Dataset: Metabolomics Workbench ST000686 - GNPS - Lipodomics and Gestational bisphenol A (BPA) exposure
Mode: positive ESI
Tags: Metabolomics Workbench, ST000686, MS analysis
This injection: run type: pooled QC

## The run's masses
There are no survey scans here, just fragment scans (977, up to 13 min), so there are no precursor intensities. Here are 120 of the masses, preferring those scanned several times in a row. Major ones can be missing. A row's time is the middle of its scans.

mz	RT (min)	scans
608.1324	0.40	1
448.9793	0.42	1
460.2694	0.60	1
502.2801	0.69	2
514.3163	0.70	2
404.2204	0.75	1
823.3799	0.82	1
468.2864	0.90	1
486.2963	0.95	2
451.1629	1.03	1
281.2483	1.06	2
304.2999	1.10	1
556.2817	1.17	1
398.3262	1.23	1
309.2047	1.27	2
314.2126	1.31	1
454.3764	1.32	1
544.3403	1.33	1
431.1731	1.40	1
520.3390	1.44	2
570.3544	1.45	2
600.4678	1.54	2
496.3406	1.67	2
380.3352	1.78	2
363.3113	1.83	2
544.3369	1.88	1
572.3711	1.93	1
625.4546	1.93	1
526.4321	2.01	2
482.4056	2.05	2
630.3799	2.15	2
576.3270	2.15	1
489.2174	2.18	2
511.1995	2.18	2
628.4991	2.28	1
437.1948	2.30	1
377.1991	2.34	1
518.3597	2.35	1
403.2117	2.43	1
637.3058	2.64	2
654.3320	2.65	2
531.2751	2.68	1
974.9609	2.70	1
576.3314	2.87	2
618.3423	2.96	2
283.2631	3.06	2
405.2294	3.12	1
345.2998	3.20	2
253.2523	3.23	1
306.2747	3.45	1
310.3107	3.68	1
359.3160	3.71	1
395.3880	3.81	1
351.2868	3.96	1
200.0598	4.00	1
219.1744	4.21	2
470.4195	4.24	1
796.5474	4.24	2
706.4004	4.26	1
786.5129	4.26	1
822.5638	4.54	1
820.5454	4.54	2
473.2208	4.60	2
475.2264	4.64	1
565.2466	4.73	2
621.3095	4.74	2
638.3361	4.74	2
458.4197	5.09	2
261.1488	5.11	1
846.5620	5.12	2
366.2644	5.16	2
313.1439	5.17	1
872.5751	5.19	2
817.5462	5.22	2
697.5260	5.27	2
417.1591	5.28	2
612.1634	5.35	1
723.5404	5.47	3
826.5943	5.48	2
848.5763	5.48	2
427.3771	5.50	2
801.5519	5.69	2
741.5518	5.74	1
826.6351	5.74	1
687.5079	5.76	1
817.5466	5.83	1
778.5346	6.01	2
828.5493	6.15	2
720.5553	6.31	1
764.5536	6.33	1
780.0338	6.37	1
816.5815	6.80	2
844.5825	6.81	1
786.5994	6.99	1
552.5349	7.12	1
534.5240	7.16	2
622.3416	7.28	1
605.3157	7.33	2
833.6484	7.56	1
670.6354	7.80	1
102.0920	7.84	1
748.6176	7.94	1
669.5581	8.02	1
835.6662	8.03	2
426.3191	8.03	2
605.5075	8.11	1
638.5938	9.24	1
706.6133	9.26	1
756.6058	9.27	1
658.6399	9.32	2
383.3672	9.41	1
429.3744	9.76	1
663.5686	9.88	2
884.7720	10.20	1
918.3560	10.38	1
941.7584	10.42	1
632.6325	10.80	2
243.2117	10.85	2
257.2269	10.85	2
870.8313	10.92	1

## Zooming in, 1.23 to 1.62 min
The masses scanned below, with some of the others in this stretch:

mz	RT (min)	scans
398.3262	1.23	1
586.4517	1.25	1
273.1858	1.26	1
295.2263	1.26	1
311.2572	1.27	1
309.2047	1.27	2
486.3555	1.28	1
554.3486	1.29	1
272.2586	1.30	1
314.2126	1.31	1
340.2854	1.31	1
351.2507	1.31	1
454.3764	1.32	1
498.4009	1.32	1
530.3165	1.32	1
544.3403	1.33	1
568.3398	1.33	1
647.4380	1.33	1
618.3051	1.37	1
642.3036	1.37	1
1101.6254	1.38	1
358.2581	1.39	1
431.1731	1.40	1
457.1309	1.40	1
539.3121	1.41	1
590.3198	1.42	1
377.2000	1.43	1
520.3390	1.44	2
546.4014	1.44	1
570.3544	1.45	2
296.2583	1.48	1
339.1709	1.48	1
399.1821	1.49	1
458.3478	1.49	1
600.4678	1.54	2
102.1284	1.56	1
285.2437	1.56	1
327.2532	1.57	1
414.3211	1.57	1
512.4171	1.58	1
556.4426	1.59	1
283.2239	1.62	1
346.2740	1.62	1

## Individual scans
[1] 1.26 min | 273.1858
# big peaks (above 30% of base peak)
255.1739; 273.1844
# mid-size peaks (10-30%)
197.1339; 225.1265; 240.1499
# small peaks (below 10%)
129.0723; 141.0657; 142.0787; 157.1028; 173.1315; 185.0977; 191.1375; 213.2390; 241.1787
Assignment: Tentatively Galaxolidone, CC1COC(=O)c2cc3c(cc21)C(C)(C)C(C)C3(C)C (C18H24O2, [M+H]+).
Peaks: 173.1315 C13H17+; 185.0977 C13H13O+; 197.1339 C15H17+; 225.1265 C16H17O+; 255.1739 C18H23O+; 273.1844 C18H25O2+ precursor
Ranked candidates for C18H24O2 [M+H]+: Galaxolidone, CC1COC(=O)c2cc3c(cc21)C(C)(C)C(C)C3(C)C 0.53; none of these 0.47

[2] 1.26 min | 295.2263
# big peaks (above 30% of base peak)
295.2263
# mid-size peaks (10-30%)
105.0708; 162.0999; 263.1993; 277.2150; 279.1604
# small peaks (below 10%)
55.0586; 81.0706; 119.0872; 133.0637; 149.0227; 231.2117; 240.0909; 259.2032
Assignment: Ion formula C18H31O3+; adduct and structure open.
Peaks: 81.0706 C6H9+; 105.0708 C8H9+; 133.0637 C9H9O+; 231.2117 C17H27+; 263.1993 C17H27O2+; 277.2150 C18H29O2+; 295.2263 C18H31O3+ precursor

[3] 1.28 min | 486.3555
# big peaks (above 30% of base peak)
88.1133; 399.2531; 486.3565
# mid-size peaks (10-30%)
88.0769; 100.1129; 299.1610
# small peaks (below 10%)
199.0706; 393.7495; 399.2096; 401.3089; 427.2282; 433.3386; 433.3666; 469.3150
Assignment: Small ions: 100.1129 C6H14N+, 88.1133 C5H14N+, 88.0769 C4H10NO+.

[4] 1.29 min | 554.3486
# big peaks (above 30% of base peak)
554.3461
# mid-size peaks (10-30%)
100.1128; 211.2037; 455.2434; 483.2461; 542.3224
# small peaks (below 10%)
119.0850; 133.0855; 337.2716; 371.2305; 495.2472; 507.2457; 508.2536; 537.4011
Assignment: Small ions: 100.1128 C6H14N+.

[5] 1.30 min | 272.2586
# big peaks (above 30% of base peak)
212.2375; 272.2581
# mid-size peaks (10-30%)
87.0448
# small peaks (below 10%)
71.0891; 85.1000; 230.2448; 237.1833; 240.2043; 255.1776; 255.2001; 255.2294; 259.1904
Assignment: Mass differences fit C2H4O2 to 212.2375. Ranked ion formulas (unconfirmed): C16H34NO2+ 0.69. Top candidate: [M+H]+ of C16H33NO2. Under C16H34NO2+: assigned ions: 212.2375 C14H30N+, 87.0448 C4H7O2+.

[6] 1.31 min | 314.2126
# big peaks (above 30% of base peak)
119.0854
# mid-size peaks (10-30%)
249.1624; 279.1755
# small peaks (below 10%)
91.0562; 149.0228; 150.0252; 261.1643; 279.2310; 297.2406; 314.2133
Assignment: C20H28NO2+; most likely C20H24O2 as [M+NH4]+. No structure assigned.
Peaks: 119.0854 C9H11+; 249.1624 C19H21+; 261.1643 C20H21+; 279.1755 C20H23O+; 314.2133 C20H28NO2+ precursor

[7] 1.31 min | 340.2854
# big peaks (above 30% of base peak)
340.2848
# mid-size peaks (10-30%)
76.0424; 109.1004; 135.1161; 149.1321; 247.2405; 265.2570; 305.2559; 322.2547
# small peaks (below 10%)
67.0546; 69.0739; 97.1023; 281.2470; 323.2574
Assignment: C20H38NO3+; most likely C20H37NO3 as [M+H]+. No structure assigned. Class: Carboxylic acids and derivatives.
Peaks: 67.0546 C5H7+; 97.1023 C7H13+; 109.1004 C8H13+; 135.1161 C10H15+; 149.1321 C11H17+; 247.2405 C18H31+; 281.2470 C18H33O2+; 323.2574 C20H35O3+; 340.2848 C20H38NO3+ precursor

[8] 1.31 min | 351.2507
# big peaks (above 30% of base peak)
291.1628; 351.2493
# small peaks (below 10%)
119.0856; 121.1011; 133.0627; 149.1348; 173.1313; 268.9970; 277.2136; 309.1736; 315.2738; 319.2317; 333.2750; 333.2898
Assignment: Mass differences fit HCl to 315.2738. Small ions: 121.1011 C9H13+, 119.0856 C9H11+.

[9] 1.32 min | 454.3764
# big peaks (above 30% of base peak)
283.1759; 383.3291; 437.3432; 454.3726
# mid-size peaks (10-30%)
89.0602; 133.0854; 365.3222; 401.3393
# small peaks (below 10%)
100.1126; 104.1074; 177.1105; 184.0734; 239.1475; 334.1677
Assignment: C23H52NO7+; most likely C23H48O7 as [M+NH4]+. No structure assigned. Class: Organooxygen compounds. A better scan would help confirm this.
Peaks: 89.0602 C4H9O2+; 133.0854 C6H13O3+; 239.1475 C10H23O6+; 283.1759 C12H27O7+; 454.3726 C23H52NO7+ precursor
Ranked candidates for C23H48O7 [M+NH4]+: CCCCCCCCCCCOCCOCCOCCOCCOCCOCCO 0.32; CCCCCCCCCC(C)OCCOCCOCCOCCOCCOCCO (in silico) 0.03; none of these 0.65

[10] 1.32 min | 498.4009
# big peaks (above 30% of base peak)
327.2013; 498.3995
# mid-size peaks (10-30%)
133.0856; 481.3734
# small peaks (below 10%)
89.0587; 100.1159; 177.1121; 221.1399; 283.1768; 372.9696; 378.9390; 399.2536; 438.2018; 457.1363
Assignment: C25H56NO8+; most likely C25H52O8 as [M+NH4]+. No structure assigned.
Peaks: 89.0587 C4H9O2+; 133.0856 C6H13O3+; 177.1121 C8H17O4+; 221.1399 C10H21O5+; 327.2013 C14H31O8+; 481.3734 C25H53O8+; 498.3995 C25H56NO8+ precursor

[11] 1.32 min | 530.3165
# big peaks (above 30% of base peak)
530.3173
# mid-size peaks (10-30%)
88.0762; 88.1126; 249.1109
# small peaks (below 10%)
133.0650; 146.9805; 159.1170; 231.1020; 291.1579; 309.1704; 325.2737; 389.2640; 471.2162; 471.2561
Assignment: Small ions: 159.1170 C12H15+, 88.1126 C5H14N+, 88.0762 C4H10NO+.

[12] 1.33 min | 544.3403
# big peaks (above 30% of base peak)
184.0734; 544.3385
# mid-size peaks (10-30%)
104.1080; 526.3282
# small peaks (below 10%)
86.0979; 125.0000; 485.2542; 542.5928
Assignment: LPC 20:4, C28H50NO7P, [M+H]+; lysophosphatidylcholine by its class-specific fragments.
Peaks: 104.1080 C5H14NO+; 125.0000 C2H6O4P+; 184.0734 C5H15NO4P+; 526.3282 C28H49NO6P+; 544.3385 C28H51NO7P+ precursor

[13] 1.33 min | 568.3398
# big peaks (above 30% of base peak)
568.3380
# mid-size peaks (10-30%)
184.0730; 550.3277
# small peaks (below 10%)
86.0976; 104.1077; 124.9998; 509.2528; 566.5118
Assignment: [M+H]+ of LPC 22:6, C30H50NO7P (rule-based lipid annotation).
Peaks: 104.1077 C5H14NO+; 124.9998 C2H6O4P+; 184.0730 C5H15NO4P+; 550.3277 C30H49NO6P+; 568.3380 C30H51NO7P+ precursor

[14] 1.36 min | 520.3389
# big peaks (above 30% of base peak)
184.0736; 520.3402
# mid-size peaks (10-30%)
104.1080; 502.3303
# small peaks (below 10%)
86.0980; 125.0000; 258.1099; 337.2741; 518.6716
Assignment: lysophosphatidylcholine; LPC 18:2; C26H50NO7P; [M+H]+.
Peaks: 104.1080 C5H14NO+; 125.0000 C2H6O4P+; 184.0736 C5H15NO4P+; 337.2741 C21H37O3+; 502.3303 C26H49NO6P+; 520.3402 C26H51NO7P+ precursor

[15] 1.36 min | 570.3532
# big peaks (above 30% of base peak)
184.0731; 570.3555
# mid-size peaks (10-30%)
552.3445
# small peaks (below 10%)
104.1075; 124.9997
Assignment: lysophosphatidylcholine; LPC 22:5; C30H52NO7P; [M+H]+. The chain is known only by its carbons and double bonds.
Peaks: 104.1075 C5H14NO+; 184.0731 C5H15NO4P+; 552.3445 C30H51NO6P+; 570.3555 C30H53NO7P+ precursor

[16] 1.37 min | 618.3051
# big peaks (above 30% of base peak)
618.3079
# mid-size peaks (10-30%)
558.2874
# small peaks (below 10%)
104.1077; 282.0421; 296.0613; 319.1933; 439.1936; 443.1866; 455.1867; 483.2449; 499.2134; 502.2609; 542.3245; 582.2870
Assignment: Mass differences fit C2H4O2 to 558.2874. Small ions: 104.1077 C5H14NO+. Possible markers: 104.1077 (choline).

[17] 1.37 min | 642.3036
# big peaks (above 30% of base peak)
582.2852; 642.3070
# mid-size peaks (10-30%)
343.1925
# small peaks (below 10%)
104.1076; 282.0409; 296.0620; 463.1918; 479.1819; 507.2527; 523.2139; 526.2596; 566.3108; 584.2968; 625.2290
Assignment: Mass differences fit C2H4O2 to 582.2852. Small ions: 104.1076 C5H14NO+. Possible markers: 104.1076 (choline).

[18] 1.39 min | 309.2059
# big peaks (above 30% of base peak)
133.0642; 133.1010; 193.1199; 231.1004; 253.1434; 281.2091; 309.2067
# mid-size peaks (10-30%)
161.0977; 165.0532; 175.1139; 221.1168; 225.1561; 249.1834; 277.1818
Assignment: Ion formula probably C18H29O4+.
Peaks: 133.0642 C9H9O+; 133.1010 C10H13+; 165.0532 C9H9O3+; 221.1168 C13H17O3+; 249.1834 C16H25O2+; 253.1434 C14H21O4+; 277.1818 C17H25O3+; 281.2091 C17H29O3+; 309.2067 C18H29O4+ precursor

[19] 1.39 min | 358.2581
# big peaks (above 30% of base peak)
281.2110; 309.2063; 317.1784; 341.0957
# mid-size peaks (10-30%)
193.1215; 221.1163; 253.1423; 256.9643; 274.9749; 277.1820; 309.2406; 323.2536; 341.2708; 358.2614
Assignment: Ion formula probably C19H36NO5+.

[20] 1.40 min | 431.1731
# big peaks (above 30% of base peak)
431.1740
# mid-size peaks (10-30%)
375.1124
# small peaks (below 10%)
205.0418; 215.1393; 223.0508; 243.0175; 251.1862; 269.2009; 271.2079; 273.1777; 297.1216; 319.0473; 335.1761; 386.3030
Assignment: Mass differences fit C4H8 to 375.1124.

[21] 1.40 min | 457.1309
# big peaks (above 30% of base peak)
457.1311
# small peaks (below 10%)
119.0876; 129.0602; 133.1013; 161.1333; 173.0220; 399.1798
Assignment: Small ions: 161.1333 C12H17+, 133.1013 C10H13+.

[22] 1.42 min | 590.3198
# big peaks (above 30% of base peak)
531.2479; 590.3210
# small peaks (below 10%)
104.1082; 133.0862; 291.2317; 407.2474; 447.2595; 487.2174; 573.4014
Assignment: Likely the lipid LPC 22:6 (C30H50NO7P, [M+Na]+).
Peaks: 104.1082 C5H14NO+; 531.2479 C27H41NaO7P+; 590.3210 C30H50NNaO7P+ precursor

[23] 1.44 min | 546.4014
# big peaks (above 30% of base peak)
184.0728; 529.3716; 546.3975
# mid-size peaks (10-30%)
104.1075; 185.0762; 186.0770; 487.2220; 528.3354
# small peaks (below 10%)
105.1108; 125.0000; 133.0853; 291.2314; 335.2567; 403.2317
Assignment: Mass differences fit NH3 to 529.3716. Small ions: 104.1075 C5H14NO+. Possible markers: 104.1075 (choline).

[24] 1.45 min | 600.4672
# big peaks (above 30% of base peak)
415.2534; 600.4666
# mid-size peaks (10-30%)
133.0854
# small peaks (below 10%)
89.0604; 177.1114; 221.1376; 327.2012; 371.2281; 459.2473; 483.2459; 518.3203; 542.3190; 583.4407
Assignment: Tentatively Polidocanol, CCCCCCCCCCCCOCCOCCOCCOCCOCCOCCOCCOCCOCCO or a related isomer (C30H62O10, [M+NH4]+).
Peaks: 89.0604 C4H9O2+; 133.0854 C6H13O3+; 177.1114 C8H17O4+; 221.1376 C10H21O5+; 371.2281 C16H35O9+; 415.2534 C18H39O10+; 583.4407 C30H63O10+; 600.4666 C30H66NO10+ precursor

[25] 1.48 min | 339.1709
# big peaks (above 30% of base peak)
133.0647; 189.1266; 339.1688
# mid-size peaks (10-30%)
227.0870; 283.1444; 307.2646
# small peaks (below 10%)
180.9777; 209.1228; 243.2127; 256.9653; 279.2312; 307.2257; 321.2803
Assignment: Ranked ion formulas (unconfirmed): C20H23N2O3+ 0.39.

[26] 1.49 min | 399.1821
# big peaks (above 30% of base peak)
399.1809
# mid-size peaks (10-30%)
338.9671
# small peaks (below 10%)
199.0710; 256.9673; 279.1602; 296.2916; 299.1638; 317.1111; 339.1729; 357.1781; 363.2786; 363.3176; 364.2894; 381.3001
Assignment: Unknown.

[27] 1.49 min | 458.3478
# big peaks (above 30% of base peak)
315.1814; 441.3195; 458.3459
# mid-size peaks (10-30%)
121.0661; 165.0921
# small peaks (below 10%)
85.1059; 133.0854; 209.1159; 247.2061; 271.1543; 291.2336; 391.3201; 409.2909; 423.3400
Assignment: C25H48NO6+; most likely C25H44O6 as [M+NH4]+. No structure assigned.
Peaks: 121.0661 C8H9O+; 165.0921 C10H13O2+; 209.1159 C12H17O3+; 247.2061 C17H27O+; 271.1543 C14H23O5+; 315.1814 C16H27O6+; 441.3195 C25H45O6+; 458.3459 C25H48NO6+ precursor
Ranked candidates for C25H44O6 [M+NH4]+: CCCCCCC(C)(C)c1ccc(OCCOCCOCCOCCOCCO)cc1 0.50; CCCCCCCCCc1ccc(OCCOCCOCCOCCOCCO)cc1 0.06; CCC(C)CCC(CC)c1ccc(OCCOCCOCCOCCOCCO)cc1 0.04; CCCCCC(C)(CC)c1ccc(OCCOCCOCCOCCOCCO)cc1 0.04; none of these 0.36

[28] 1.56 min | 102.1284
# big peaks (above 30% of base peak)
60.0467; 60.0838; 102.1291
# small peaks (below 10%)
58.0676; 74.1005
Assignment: Ion formula probably C6H16N+.

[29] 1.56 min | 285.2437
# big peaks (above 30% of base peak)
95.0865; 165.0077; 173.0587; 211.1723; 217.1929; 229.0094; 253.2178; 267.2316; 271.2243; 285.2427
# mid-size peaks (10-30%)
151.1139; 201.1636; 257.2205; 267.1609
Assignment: Ion formula probably C17H33O3+.

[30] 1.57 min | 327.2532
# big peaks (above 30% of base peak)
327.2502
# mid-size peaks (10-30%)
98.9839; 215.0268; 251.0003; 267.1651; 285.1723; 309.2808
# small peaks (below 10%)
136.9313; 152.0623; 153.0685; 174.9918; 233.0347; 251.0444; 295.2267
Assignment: Ion formula probably C19H35O4+. This spectrum alone may not be enough to confirm it.

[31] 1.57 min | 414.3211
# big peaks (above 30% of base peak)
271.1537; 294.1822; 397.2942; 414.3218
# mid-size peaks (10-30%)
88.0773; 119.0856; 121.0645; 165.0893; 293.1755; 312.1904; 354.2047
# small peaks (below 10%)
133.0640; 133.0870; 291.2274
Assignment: C23H44NO5+; most likely C23H40O5 as [M+NH4]+. No structure assigned.
Peaks: 119.0856 C9H11+; 121.0645 C8H9O+; 133.0640 C9H9O+; 271.1537 C14H23O5+; 397.2942 C23H41O5+; 414.3218 C23H44NO5+ precursor
Ranked candidates for C23H40O5 [M+NH4]+: CCCCCCC(C)(C)c1ccc(OCCOCCOCCOCCO)cc1 0.08; nonoxynol 4, CCCCCCCCCc1ccc(OCCOCCOCCOCCO)cc1 0.06; none of these 0.86

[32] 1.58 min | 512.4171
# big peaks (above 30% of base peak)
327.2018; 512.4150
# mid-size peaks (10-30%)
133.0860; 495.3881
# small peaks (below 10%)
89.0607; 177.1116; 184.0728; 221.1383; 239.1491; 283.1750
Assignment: C26H58NO8+; most likely C26H54O8 as [M+NH4]+. No structure assigned. Class: Organooxygen compounds.
Peaks: 89.0607 C4H9O2+; 133.0860 C6H13O3+; 177.1116 C8H17O4+; 221.1383 C10H21O5+; 283.1750 C12H27O7+; 327.2018 C14H31O8+; 495.3881 C26H55O8+; 512.4150 C26H58NO8+ precursor
Ranked candidates for C26H54O8 [M+NH4]+: Dodecylheptaglycol, CCCCCCCCCCCCOCCOCCOCCOCCOCCOCCOCCO 0.18; CCCCCCCCCCC(C)OCCOCCOCCOCCOCCOCCOCCO (in silico) 0.07; CCCCCCCC(CCCC)OCCOCCOCCOCCOCCOCCOCCO 0.06; none of these 0.69

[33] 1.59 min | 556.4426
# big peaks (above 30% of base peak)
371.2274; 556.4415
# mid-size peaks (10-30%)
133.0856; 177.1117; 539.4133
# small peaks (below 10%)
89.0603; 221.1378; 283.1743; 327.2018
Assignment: [M+NH4]+ of C28H58O9; probably Octaethylene glycol monododecyl ether, CCCCCCCCCCCCOCCOCCOCCOCCOCCOCCOCCOCCO or a near isomer.
Peaks: 89.0603 C4H9O2+; 133.0856 C6H13O3+; 177.1117 C8H17O4+; 221.1378 C10H21O5+; 327.2018 C14H31O8+; 371.2274 C16H35O9+; 539.4133 C28H59O9+; 556.4415 C28H62NO9+ precursor

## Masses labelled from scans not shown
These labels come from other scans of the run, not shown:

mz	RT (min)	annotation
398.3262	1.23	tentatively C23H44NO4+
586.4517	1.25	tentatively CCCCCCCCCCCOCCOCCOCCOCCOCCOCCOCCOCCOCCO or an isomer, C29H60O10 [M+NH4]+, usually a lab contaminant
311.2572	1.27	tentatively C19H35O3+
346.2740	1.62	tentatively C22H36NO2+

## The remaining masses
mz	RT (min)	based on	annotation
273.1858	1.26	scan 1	tentatively Galaxolidone, C18H24O2 [M+H]+, usually a lab contaminant
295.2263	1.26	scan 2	C18H31O3+
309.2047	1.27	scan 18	tentatively C18H29O4+
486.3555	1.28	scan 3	unknown
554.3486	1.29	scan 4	unknown
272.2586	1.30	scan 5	unknown
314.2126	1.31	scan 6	probably C20H24O2 [M+NH4]+
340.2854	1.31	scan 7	probably C20H37NO3 [M+H]+
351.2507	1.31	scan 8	unknown
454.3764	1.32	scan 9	probably C23H48O7 [M+NH4]+
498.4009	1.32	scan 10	probably C25H52O8 [M+NH4]+
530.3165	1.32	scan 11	unknown
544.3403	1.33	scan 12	LPC 20:4, C28H50NO7P [M+H]+
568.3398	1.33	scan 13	LPC 22:6, C30H50NO7P [M+H]+
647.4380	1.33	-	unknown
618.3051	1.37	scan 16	unknown
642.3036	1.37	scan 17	unknown
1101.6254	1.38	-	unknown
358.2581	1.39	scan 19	tentatively C19H36NO5+
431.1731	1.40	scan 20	unknown
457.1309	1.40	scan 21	unknown
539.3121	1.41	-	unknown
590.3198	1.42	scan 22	likely LPC 22:6, C30H50NO7P [M+Na]+
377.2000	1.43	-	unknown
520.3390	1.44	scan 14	LPC 18:2, C26H50NO7P [M+H]+
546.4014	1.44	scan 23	unknown
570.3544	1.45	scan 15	LPC 22:5, C30H52NO7P [M+H]+
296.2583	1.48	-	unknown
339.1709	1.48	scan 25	unknown
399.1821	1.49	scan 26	unknown
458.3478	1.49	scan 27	probably C25H44O6 [M+NH4]+
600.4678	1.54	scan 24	tentatively Polidocanol or an isomer, C30H62O10 [M+NH4]+, usually a lab contaminant
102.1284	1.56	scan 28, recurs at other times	tentatively C6H16N+ (perhaps background, or a peak's tail)
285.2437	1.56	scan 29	tentatively C17H33O3+
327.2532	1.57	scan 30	tentatively C19H35O4+
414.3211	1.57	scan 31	probably C23H40O5 [M+NH4]+
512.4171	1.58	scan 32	probably C26H54O8 [M+NH4]+, in a PEG-type series, so probably a contaminant
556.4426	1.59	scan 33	likely Octaethylene glycol monododecyl ether or an isomer, C28H58O9 [M+NH4]+, usually a lab contaminant
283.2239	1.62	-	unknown